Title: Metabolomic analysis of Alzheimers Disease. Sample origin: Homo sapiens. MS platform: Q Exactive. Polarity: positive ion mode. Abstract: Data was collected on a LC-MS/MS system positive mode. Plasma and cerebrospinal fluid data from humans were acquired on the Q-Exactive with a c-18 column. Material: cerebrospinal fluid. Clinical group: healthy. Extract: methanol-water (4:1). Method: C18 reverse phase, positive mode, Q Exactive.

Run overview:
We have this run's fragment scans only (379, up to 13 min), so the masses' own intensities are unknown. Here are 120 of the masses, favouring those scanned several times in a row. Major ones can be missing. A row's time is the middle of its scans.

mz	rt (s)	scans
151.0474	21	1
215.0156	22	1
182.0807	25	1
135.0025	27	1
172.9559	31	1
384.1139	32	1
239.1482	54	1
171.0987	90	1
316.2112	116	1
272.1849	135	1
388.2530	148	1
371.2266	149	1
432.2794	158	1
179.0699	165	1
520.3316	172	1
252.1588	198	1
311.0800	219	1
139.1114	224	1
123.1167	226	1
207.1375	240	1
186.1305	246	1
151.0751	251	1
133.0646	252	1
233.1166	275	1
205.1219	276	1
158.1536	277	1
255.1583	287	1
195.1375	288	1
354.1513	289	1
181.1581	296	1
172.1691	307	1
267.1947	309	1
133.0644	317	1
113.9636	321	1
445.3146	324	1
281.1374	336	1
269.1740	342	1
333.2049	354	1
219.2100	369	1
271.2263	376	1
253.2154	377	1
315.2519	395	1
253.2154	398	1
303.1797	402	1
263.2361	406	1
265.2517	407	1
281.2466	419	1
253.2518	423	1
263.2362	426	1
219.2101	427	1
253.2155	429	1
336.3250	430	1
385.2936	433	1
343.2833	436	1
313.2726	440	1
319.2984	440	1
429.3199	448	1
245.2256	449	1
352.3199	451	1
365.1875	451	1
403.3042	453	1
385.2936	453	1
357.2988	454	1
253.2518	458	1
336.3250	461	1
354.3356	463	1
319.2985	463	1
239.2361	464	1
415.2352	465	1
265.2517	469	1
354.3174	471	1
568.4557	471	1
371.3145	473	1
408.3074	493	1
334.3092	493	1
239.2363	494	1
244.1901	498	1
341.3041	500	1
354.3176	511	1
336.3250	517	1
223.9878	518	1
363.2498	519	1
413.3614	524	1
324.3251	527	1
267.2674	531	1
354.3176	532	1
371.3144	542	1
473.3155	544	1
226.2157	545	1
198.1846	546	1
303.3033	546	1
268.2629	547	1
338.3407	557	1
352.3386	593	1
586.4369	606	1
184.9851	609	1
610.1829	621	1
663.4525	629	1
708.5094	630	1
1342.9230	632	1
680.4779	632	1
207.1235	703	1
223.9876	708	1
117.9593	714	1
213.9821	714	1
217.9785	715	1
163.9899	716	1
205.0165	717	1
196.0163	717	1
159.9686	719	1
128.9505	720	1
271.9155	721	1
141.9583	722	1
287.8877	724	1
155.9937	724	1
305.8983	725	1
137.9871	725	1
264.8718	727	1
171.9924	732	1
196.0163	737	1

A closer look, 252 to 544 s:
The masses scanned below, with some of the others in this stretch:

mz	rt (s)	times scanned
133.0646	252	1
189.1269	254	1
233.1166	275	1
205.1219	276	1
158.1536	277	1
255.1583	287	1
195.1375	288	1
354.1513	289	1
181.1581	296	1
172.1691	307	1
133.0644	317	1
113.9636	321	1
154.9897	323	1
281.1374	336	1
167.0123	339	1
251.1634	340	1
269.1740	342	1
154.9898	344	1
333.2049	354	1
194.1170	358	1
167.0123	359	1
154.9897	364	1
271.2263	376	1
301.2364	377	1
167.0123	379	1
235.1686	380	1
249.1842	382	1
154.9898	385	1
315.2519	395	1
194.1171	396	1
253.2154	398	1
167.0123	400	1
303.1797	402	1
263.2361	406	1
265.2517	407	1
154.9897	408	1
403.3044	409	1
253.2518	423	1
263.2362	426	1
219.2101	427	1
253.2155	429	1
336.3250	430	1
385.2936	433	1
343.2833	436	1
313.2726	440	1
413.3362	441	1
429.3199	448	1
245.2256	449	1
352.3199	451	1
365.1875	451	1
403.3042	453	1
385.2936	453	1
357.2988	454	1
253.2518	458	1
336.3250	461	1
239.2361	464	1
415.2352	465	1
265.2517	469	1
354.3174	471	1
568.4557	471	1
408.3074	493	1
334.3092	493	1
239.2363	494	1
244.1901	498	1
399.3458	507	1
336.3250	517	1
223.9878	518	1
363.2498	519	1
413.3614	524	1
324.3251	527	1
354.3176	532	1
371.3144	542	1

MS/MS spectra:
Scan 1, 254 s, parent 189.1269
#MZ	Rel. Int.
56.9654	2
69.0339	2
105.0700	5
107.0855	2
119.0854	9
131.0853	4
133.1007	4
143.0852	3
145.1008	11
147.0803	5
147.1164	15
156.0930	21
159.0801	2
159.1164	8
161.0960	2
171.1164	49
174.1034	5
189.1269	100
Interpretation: Ion formula C13H17O+; adduct and structure open.
Peak formulas, by exact mass:
- 69.0339 = C4H5O+
- 105.0700 = C8H9+
- 107.0855 = C8H11+
- 119.0854 = C9H11+
- 131.0853 = C10H11+
- 133.1007 = C10H13+
- 143.0852 = C11H11+
- 145.1008 = C11H13+
- 147.0803 = C10H11O+
- 147.1164 = C11H15+
- 156.0930 = C12H12+•
- 159.1164 = C12H15+
- 161.0960 = C11H13O+
- 171.1164 = C13H15+
- 189.1269 = C13H17O+ (precursor)

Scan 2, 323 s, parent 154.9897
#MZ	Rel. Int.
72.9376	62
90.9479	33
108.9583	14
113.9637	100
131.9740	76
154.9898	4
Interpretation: Reads as inorganic or metal-containing ion.

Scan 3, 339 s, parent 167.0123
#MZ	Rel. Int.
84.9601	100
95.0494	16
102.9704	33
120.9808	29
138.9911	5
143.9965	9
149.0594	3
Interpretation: Reads as inorganic or metal-containing ion.

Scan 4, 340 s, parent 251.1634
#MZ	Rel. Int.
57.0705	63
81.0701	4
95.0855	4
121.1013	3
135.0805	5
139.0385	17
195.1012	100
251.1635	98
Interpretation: [M+H]+ of C15H22O3; best candidate, uncertain: 3,5-Di-Tert-Butyl-4-Hydroxybenzoic Acid, CC(C)(C)c1cc(C(=O)O)cc(C(C)(C)C)c1O. Class: Benzene and substituted derivatives.
Possible structures for C15H22O3 [M+H]+ (probability):
- 70% 3,5-Di-Tert-Butyl-4-Hydroxybenzoic Acid, CC(C)(C)c1cc(C(=O)O)cc(C(C)(C)C)c1O
- 30% not listed
Peak formulas, by exact mass:
- 57.0705 = C4H9+
- 81.0701 = C6H9+
- 95.0855 = C7H11+
- 135.0805 = C9H11O+
- 139.0385 = C7H7O3+
- 195.1012 = C11H15O3+
- 251.1635 = C15H23O3+ (precursor)

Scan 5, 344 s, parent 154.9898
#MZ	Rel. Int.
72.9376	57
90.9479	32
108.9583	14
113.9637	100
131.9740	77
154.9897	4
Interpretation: Reads as inorganic or metal-containing ion.

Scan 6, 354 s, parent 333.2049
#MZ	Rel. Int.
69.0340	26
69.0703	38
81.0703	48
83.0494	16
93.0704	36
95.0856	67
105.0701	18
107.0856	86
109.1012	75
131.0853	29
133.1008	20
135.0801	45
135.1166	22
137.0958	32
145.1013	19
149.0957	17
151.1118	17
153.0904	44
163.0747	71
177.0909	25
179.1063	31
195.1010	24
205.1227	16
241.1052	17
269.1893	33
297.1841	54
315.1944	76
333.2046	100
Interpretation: Ion formula C20H29O4+; adduct and structure open.
Peak formulas, by exact mass:
- 69.0340 = C4H5O+
- 69.0703 = C5H9+
- 81.0703 = C6H9+
- 83.0494 = C5H7O+
- 93.0704 = C7H9+
- 95.0856 = C7H11+
- 105.0701 = C8H9+
- 107.0856 = C8H11+
- 109.1012 = C8H13+
- 131.0853 = C10H11+
- 133.1008 = C10H13+
- 135.0801 = C9H11O+
- 135.1166 = C10H15+
- 137.0958 = C9H13O+
- 145.1013 = C11H13+
- 149.0957 = C10H13O+
- 151.1118 = C10H15O+
- 153.0904 = C9H13O2+
- 163.0747 = C10H11O2+
- 177.0909 = C11H13O2+
- 179.1063 = C11H15O2+
- 195.1010 = C11H15O3+
- 205.1227 = C13H17O2+
- 269.1893 = C19H25O+
- 297.1841 = C20H25O2+
- 333.2046 = C20H29O4+ (precursor)

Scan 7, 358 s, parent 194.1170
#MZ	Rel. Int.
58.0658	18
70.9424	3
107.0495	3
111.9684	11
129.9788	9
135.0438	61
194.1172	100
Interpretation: [M]+ of C11H16NO2; best candidate, uncertain: (4-carboxyphenyl)methyl-trimethylazanium, C[N+](C)(C)Cc1ccc(C(=O)O)cc1.
Possible structures for C11H16NO2 [M]+ (probability):
- 58% (4-carboxyphenyl)methyl-trimethylazanium, C[N+](C)(C)Cc1ccc(C(=O)O)cc1
- 6% (3-carboxyphenyl)methyl-trimethylazanium, C[N+](C)(C)Cc1cccc(C(=O)O)c1
- 36% not listed
Peak formulas, by exact mass:
- 58.0658 = C3H8N+
- 107.0495 = C7H7O+
- 135.0438 = C8H7O2+
- 194.1172 = C11H16NO2+ (precursor)

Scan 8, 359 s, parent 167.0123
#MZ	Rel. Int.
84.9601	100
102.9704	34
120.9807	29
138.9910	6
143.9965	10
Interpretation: Reads as inorganic or metal-containing ion.

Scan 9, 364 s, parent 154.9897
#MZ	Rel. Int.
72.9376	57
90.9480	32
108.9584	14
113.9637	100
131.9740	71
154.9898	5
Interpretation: Reads as inorganic or metal-containing ion.

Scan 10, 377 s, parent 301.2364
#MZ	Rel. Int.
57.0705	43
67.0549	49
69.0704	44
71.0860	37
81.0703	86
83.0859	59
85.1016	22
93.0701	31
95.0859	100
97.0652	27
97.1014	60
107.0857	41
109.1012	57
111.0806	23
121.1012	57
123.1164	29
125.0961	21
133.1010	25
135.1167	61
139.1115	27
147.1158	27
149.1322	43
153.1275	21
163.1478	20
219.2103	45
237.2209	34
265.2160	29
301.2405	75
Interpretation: Mass differences fit 2 H2O to 265.2160, CH2O2 + H2O to 237.2209. Candidate ion formulas, none certain: C17H33O4+, score 0.83. If right, neutral C17H32O4, [M+H]+. Assuming C17H33O4+: assigned ions: 265.2160 C17H29O2+, 237.2209 C16H29O+, 219.2103 C16H27+, 163.1478 C12H19+, 153.1275 C10H17O+, 149.1322 C11H17+, 139.1115 C9H15O+, 135.1167 C10H15+, 133.1010 C10H13+, 125.0961 C8H13O+, 123.1164 C9H15+, 121.1012 C9H13+, 111.0806 C7H11O+, 109.1012 C8H13+, 107.0857 C8H11+, 97.1014 C7H13+, 97.0652 C6H9O+, 95.0859 C7H11+, 93.0701 C7H9+, 85.1016 C6H13+, 83.0859 C6H11+, 81.0703 C6H9+, 71.0860 C5H11+, 69.0704 C5H9+, 67.0549 C5H7+, 57.0705 C4H9+. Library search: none.

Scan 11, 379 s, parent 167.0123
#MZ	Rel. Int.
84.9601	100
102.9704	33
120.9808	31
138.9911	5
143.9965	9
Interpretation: Reads as inorganic or metal-containing ion.

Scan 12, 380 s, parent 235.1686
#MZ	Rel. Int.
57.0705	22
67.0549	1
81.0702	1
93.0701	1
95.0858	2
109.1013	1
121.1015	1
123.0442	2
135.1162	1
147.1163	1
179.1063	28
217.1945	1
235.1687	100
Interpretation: [M+H]+ of C15H22O2, probably 3,5-Ditert-butyl-4-hydroxybenzaldehyde, CC(C)(C)c1cc(C=O)cc(C(C)(C)C)c1O.
Possible structures for C15H22O2 [M+H]+ (probability):
- 87% 3,5-Ditert-butyl-4-hydroxybenzaldehyde, CC(C)(C)c1cc(C=O)cc(C(C)(C)C)c1O
- 6% 3,5-Di-tert-butylsalicylaldehyde, CC(C)(C)c1cc(C=O)c(O)c(C(C)(C)C)c1
- 7% not listed
Peak formulas, by exact mass:
- 57.0705 = C4H9+
- 81.0702 = C6H9+
- 95.0858 = C7H11+
- 109.1013 = C8H13+
- 123.0442 = C7H7O2+
- 179.1063 = C11H15O2+
- 235.1687 = C15H23O2+ (precursor)

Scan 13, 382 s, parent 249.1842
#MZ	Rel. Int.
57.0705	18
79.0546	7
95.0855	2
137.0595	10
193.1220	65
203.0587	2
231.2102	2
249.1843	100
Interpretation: [M+H]+ of C16H24O2, probably 3',5'-Bis(tert-butyl)-4'-hydroxyacetophenone, CC(=O)c1cc(C(C)(C)C)c(O)c(C(C)(C)C)c1.
Possible structures for C16H24O2 [M+H]+ (probability):
- 75% 3',5'-Bis(tert-butyl)-4'-hydroxyacetophenone, CC(=O)c1cc(C(C)(C)C)c(O)c(C(C)(C)C)c1
- 3% 1-(3,5-ditert-butyl-2-hydroxyphenyl)ethanone, CC(=O)c1cc(C(C)(C)C)cc(C(C)(C)C)c1O
- 3% 7-tert-butyl-2,2,8-trimethyl-3,4-dihydrochromen-6-ol, Cc1c2c(cc(O)c1C(C)(C)C)CCC(C)(C)O2
- 19% not listed
Peak formulas, by exact mass:
- 57.0705 = C4H9+
- 79.0546 = C6H7+
- 137.0595 = C8H9O2+
- 193.1220 = C12H17O2+
- 249.1843 = C16H25O2+ (precursor)

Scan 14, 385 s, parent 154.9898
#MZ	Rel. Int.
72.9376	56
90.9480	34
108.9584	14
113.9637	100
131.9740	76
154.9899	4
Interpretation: Reads as inorganic or metal-containing ion.

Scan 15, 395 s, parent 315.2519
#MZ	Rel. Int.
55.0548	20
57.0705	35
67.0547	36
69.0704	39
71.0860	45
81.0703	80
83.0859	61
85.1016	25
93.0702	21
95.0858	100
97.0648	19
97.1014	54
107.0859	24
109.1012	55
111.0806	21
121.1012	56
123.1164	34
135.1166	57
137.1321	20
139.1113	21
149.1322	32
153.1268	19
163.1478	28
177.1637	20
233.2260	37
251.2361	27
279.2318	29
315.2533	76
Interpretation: Tentatively Octadecanedioic acid, O=C(O)CCCCCCCCCCCCCCCCC(=O)O or a related isomer (C18H34O4, [M+H]+).
Peak formulas, by exact mass:
- 55.0548 = C4H7+
- 57.0705 = C4H9+
- 67.0547 = C5H7+
- 69.0704 = C5H9+
- 71.0860 = C5H11+
- 81.0703 = C6H9+
- 83.0859 = C6H11+
- 85.1016 = C6H13+
- 93.0702 = C7H9+
- 95.0858 = C7H11+
- 97.0648 = C6H9O+
- 97.1014 = C7H13+
- 107.0859 = C8H11+
- 109.1012 = C8H13+
- 111.0806 = C7H11O+
- 121.1012 = C9H13+
- 123.1164 = C9H15+
- 135.1166 = C10H15+
- 137.1321 = C10H17+
- 139.1113 = C9H15O+
- 149.1322 = C11H17+
- 153.1268 = C10H17O+
- 163.1478 = C12H19+
- 233.2260 = C17H29+
- 279.2318 = C18H31O2+
- 315.2533 = C18H35O4+ (precursor)

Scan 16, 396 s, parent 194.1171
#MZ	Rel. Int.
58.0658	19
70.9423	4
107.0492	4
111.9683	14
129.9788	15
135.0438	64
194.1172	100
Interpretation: [M]+ of C11H16NO2; best candidate, uncertain: (4-carboxyphenyl)methyl-trimethylazanium, C[N+](C)(C)Cc1ccc(C(=O)O)cc1.
Possible structures for C11H16NO2 [M]+ (probability):
- 57% (4-carboxyphenyl)methyl-trimethylazanium, C[N+](C)(C)Cc1ccc(C(=O)O)cc1
- 6% (3-carboxyphenyl)methyl-trimethylazanium, C[N+](C)(C)Cc1cccc(C(=O)O)c1
- 37% not listed
Peak formulas, by exact mass:
- 58.0658 = C3H8N+
- 107.0492 = C7H7O+
- 135.0438 = C8H7O2+
- 194.1172 = C11H16NO2+ (precursor)

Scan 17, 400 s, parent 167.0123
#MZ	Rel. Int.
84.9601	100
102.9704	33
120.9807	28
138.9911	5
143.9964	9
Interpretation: Reads as inorganic or metal-containing ion.

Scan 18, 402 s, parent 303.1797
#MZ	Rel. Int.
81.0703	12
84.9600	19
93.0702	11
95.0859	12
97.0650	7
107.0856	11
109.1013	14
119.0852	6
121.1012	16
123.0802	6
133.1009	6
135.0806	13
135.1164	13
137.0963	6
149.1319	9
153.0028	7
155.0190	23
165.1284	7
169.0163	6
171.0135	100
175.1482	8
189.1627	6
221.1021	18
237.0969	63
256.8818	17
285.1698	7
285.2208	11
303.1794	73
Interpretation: Tentative composition C15H27O6+.

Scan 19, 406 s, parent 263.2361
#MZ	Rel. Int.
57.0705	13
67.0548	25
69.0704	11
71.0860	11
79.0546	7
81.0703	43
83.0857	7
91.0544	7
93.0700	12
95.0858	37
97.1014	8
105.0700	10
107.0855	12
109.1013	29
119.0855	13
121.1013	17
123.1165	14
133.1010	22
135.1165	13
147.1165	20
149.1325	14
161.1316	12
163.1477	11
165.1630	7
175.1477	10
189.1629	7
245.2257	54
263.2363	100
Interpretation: Ion formula C18H31O+; adduct and structure open. Class: Fatty Acyls.
Peak formulas, by exact mass:
- 57.0705 = C4H9+
- 67.0548 = C5H7+
- 69.0704 = C5H9+
- 71.0860 = C5H11+
- 79.0546 = C6H7+
- 81.0703 = C6H9+
- 83.0857 = C6H11+
- 91.0544 = C7H7+
- 93.0700 = C7H9+
- 95.0858 = C7H11+
- 97.1014 = C7H13+
- 105.0700 = C8H9+
- 107.0855 = C8H11+
- 109.1013 = C8H13+
- 119.0855 = C9H11+
- 121.1013 = C9H13+
- 123.1165 = C9H15+
- 133.1010 = C10H13+
- 135.1165 = C10H15+
- 147.1165 = C11H15+
- 149.1325 = C11H17+
- 161.1316 = C12H17+
- 163.1477 = C12H19+
- 165.1630 = C12H21+
- 175.1477 = C13H19+
- 189.1629 = C14H21+
- 245.2257 = C18H29+
- 263.2363 = C18H31O+ (precursor)

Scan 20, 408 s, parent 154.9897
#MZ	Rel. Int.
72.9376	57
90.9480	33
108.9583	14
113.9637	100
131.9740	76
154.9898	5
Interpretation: Reads as inorganic or metal-containing ion.

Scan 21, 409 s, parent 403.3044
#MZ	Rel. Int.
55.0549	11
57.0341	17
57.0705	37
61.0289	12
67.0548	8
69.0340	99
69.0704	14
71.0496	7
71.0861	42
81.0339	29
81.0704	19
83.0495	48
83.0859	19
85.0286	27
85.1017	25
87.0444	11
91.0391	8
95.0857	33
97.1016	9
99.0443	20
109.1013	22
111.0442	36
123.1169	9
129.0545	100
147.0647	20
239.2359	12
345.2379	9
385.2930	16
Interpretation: Tentatively Span 40, CCCCCCCCCCCCCCCC(=O)OCC(O)C1OCC(O)C1O or a related isomer (C22H42O6, [M+H]+). Class: Fatty Acyls.
Peak formulas, by exact mass:
- 55.0549 = C4H7+
- 57.0341 = C3H5O+
- 57.0705 = C4H9+
- 61.0289 = C2H5O2+
- 67.0548 = C5H7+
- 69.0340 = C4H5O+
- 69.0704 = C5H9+
- 71.0496 = C4H7O+
- 71.0861 = C5H11+
- 81.0339 = C5H5O+
- 81.0704 = C6H9+
- 83.0495 = C5H7O+
- 83.0859 = C6H11+
- 85.0286 = C4H5O2+
- 85.1017 = C6H13+
- 87.0444 = C4H7O2+
- 91.0391 = C3H7O3+
- 95.0857 = C7H11+
- 97.1016 = C7H13+
- 99.0443 = C5H7O2+
- 109.1013 = C8H13+
- 111.0442 = C6H7O2+
- 123.1169 = C9H15+
- 129.0545 = C6H9O3+
- 147.0647 = C6H11O4+

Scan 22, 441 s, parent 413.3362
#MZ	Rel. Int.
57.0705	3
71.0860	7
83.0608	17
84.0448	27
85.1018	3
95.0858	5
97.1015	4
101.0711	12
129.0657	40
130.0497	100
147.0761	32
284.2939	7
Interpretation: C23H44N2O4, [M+H]+, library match (level 2). SMILES C(=O)(CCCCCCCCCCCCCCCCC)NC(CCC(N)=O)C(=O)O Chain isomers are possible.
Peak formulas, by exact mass:
- 83.0608 = C4H7N2+
- 84.0448 = C4H6NO+
- 85.1018 = C6H13+
- 95.0858 = C7H11+
- 97.1015 = C7H13+
- 101.0711 = C4H9N2O+
- 129.0657 = C5H9N2O2+
- 130.0497 = C5H8NO3+
- 147.0761 = C5H11N2O3+

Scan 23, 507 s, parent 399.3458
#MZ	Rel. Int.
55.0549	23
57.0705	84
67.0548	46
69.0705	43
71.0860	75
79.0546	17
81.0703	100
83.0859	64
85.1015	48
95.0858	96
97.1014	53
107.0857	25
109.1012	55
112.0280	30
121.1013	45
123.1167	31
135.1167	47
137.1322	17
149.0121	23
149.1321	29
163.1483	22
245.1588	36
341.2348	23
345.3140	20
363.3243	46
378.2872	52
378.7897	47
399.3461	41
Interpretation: Likely formula C24H46O4 ([M+H]+, ion C24H47O4+). Class: Fatty Acyls.
Possible structures for C24H46O4 [M+H]+ (probability):
- 50% Tetracosanedioic acid, O=C(O)CCCCCCCCCCCCCCCCCCCCCCC(=O)O
- 50% not listed
Peak formulas, by exact mass:
- 55.0549 = C4H7+
- 57.0705 = C4H9+
- 67.0548 = C5H7+
- 69.0705 = C5H9+
- 71.0860 = C5H11+
- 79.0546 = C6H7+
- 81.0703 = C6H9+
- 83.0859 = C6H11+
- 85.1015 = C6H13+
- 95.0858 = C7H11+
- 97.1014 = C7H13+
- 107.0857 = C8H11+
- 109.1012 = C8H13+
- 121.1013 = C9H13+
- 123.1167 = C9H15+
- 135.1167 = C10H15+
- 137.1322 = C10H17+
- 149.1321 = C11H17+
- 163.1483 = C12H19+
- 399.3461 = C24H47O4+ (precursor)

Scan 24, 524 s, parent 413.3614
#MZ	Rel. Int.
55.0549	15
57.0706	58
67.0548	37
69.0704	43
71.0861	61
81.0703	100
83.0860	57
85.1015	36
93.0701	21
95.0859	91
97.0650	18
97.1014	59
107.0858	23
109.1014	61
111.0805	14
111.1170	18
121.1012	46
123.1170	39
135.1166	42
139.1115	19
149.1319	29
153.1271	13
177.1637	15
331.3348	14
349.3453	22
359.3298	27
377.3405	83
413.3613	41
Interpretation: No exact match. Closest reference: MG 16:1 ([M+H]+ 329.2686), shifted by +84.0939 (+C6H12). Ion C25H49O4+, neutral C25H48O4. Likely change: C6H12 more (longer chain). The scaffold is a hypothesis.
Peak formulas, by exact mass:
- 55.0549 = C4H7+
- 57.0706 = C4H9+
- 67.0548 = C5H7+
- 69.0704 = C5H9+
- 71.0861 = C5H11+
- 81.0703 = C6H9+
- 83.0860 = C6H11+
- 85.1015 = C6H13+
- 93.0701 = C7H9+
- 95.0859 = C7H11+
- 97.0650 = C6H9O+
- 97.1014 = C7H13+
- 107.0858 = C8H11+
- 109.1014 = C8H13+
- 111.0805 = C7H11O+
- 111.1170 = C8H15+
- 121.1012 = C9H13+
- 123.1170 = C9H15+
- 135.1166 = C10H15+
- 139.1115 = C9H15O+
- 149.1319 = C11H17+
- 177.1637 = C13H21+
- 413.3613 = C25H49O4+ (precursor)

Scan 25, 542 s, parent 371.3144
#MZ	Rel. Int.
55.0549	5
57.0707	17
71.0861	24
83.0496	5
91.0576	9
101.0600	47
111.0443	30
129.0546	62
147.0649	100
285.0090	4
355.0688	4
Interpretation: Putatively Di(2-ethylhexyl) adipate (C22H42O4, [M+H]+): CCCCC(CC)COC(=O)CCCCC(=O)OCC(CC)CCCC. Compound class: Fatty Acyls.
Peak formulas, by exact mass:
- 55.0549 = C4H7+
- 57.0707 = C4H9+
- 71.0861 = C5H11+
- 101.0600 = C5H9O2+
- 111.0443 = C6H7O2+
- 129.0546 = C6H9O3+
- 147.0649 = C6H11O4+

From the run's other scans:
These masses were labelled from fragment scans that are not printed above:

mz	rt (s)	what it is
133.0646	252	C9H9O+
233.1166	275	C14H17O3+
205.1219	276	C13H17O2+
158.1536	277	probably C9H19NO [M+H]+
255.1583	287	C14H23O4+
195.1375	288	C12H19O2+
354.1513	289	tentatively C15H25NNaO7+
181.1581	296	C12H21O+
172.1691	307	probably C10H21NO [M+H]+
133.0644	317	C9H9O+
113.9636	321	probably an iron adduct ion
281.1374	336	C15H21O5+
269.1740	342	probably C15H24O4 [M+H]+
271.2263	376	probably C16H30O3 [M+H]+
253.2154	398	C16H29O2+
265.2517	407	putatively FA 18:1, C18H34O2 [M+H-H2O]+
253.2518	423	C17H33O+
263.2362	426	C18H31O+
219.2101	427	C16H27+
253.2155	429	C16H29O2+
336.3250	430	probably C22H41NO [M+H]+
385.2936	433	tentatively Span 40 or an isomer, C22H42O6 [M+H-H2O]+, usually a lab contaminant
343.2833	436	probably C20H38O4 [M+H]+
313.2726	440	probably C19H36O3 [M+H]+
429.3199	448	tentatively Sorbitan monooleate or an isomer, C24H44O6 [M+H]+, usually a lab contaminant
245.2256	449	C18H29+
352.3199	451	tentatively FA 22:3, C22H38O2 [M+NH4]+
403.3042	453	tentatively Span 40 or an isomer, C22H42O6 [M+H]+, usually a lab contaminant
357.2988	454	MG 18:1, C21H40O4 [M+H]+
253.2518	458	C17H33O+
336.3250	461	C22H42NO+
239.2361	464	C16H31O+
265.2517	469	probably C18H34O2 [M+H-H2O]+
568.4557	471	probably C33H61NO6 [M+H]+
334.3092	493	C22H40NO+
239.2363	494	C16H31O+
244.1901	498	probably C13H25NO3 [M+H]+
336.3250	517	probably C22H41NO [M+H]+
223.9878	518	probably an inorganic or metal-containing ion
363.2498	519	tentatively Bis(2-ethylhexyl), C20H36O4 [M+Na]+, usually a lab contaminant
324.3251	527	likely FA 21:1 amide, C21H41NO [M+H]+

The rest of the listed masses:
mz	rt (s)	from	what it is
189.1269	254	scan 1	C13H17O+
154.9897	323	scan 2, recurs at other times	probably an inorganic or metal-containing ion (perhaps background, or a peak's tail)
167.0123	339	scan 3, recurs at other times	probably an inorganic or metal-containing ion (perhaps background, or a peak's tail)
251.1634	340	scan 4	tentatively 3,5-Di-Tert-Butyl-4-Hydroxybenzoic Acid, C15H22O3 [M+H]+, usually a lab contaminant
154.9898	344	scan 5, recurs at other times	probably an inorganic or metal-containing ion (perhaps background, or a peak's tail)
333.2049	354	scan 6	C20H29O4+
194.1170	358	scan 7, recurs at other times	tentatively (4-carboxyphenyl)methyl-trimethylazanium, C11H16NO2 [M]+, usually a lab contaminant (perhaps background, or a peak's tail)
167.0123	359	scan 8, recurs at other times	probably an inorganic or metal-containing ion (perhaps background, or a peak's tail)
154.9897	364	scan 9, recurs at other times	probably an inorganic or metal-containing ion (perhaps background, or a peak's tail)
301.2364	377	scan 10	not assigned
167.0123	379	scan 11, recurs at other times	probably an inorganic or metal-containing ion (perhaps background, or a peak's tail)
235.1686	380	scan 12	likely 3,5-Ditert-butyl-4-hydroxybenzaldehyde, C15H22O2 [M+H]+, usually a lab contaminant
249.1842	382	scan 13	likely 3',5'-Bis(tert-butyl)-4'-hydroxyacetophenone, C16H24O2 [M+H]+, usually a lab contaminant
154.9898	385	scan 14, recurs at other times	probably an inorganic or metal-containing ion (perhaps background, or a peak's tail)
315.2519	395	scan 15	tentatively Octadecanedioic acid or an isomer, C18H34O4 [M+H]+
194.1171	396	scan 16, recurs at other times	tentatively (4-carboxyphenyl)methyl-trimethylazanium, C11H16NO2 [M]+, usually a lab contaminant (perhaps background, or a peak's tail)
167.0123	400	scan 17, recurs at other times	probably an inorganic or metal-containing ion (perhaps background, or a peak's tail)
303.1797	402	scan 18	tentatively C15H27O6+
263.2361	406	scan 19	C18H31O+
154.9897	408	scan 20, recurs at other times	probably an inorganic or metal-containing ion (perhaps background, or a peak's tail)
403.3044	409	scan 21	tentatively Span 40 or an isomer, C22H42O6 [M+H]+, usually a lab contaminant
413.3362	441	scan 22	putatively CCCCCCCCCCCCCCCCCC(=O)NC(CCC(N)=O)C(=O)O or an isomer, C23H44N2O4 [M+H]+
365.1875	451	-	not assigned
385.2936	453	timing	probably [M+H-H2O]+ of the molecule that gives 403.3042 (tentatively Span 40 or an isomer), usually a lab contaminant
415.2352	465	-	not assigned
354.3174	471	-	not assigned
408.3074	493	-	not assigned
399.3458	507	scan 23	probably C24H46O4 [M+H]+
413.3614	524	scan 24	probably C25H48O4 [M+H]+
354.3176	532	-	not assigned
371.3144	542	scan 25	putatively Di(2-ethylhexyl) adipate, C22H42O4 [M+H]+, usually a lab contaminant

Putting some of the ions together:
- At 453 s, 2 masses probably come from one molecule, tentatively Span 40 or an isomer (C22H42O6), usually a lab contaminant: 403.3042 [M+H]+ and 385.2936 [M+H-H2O]+.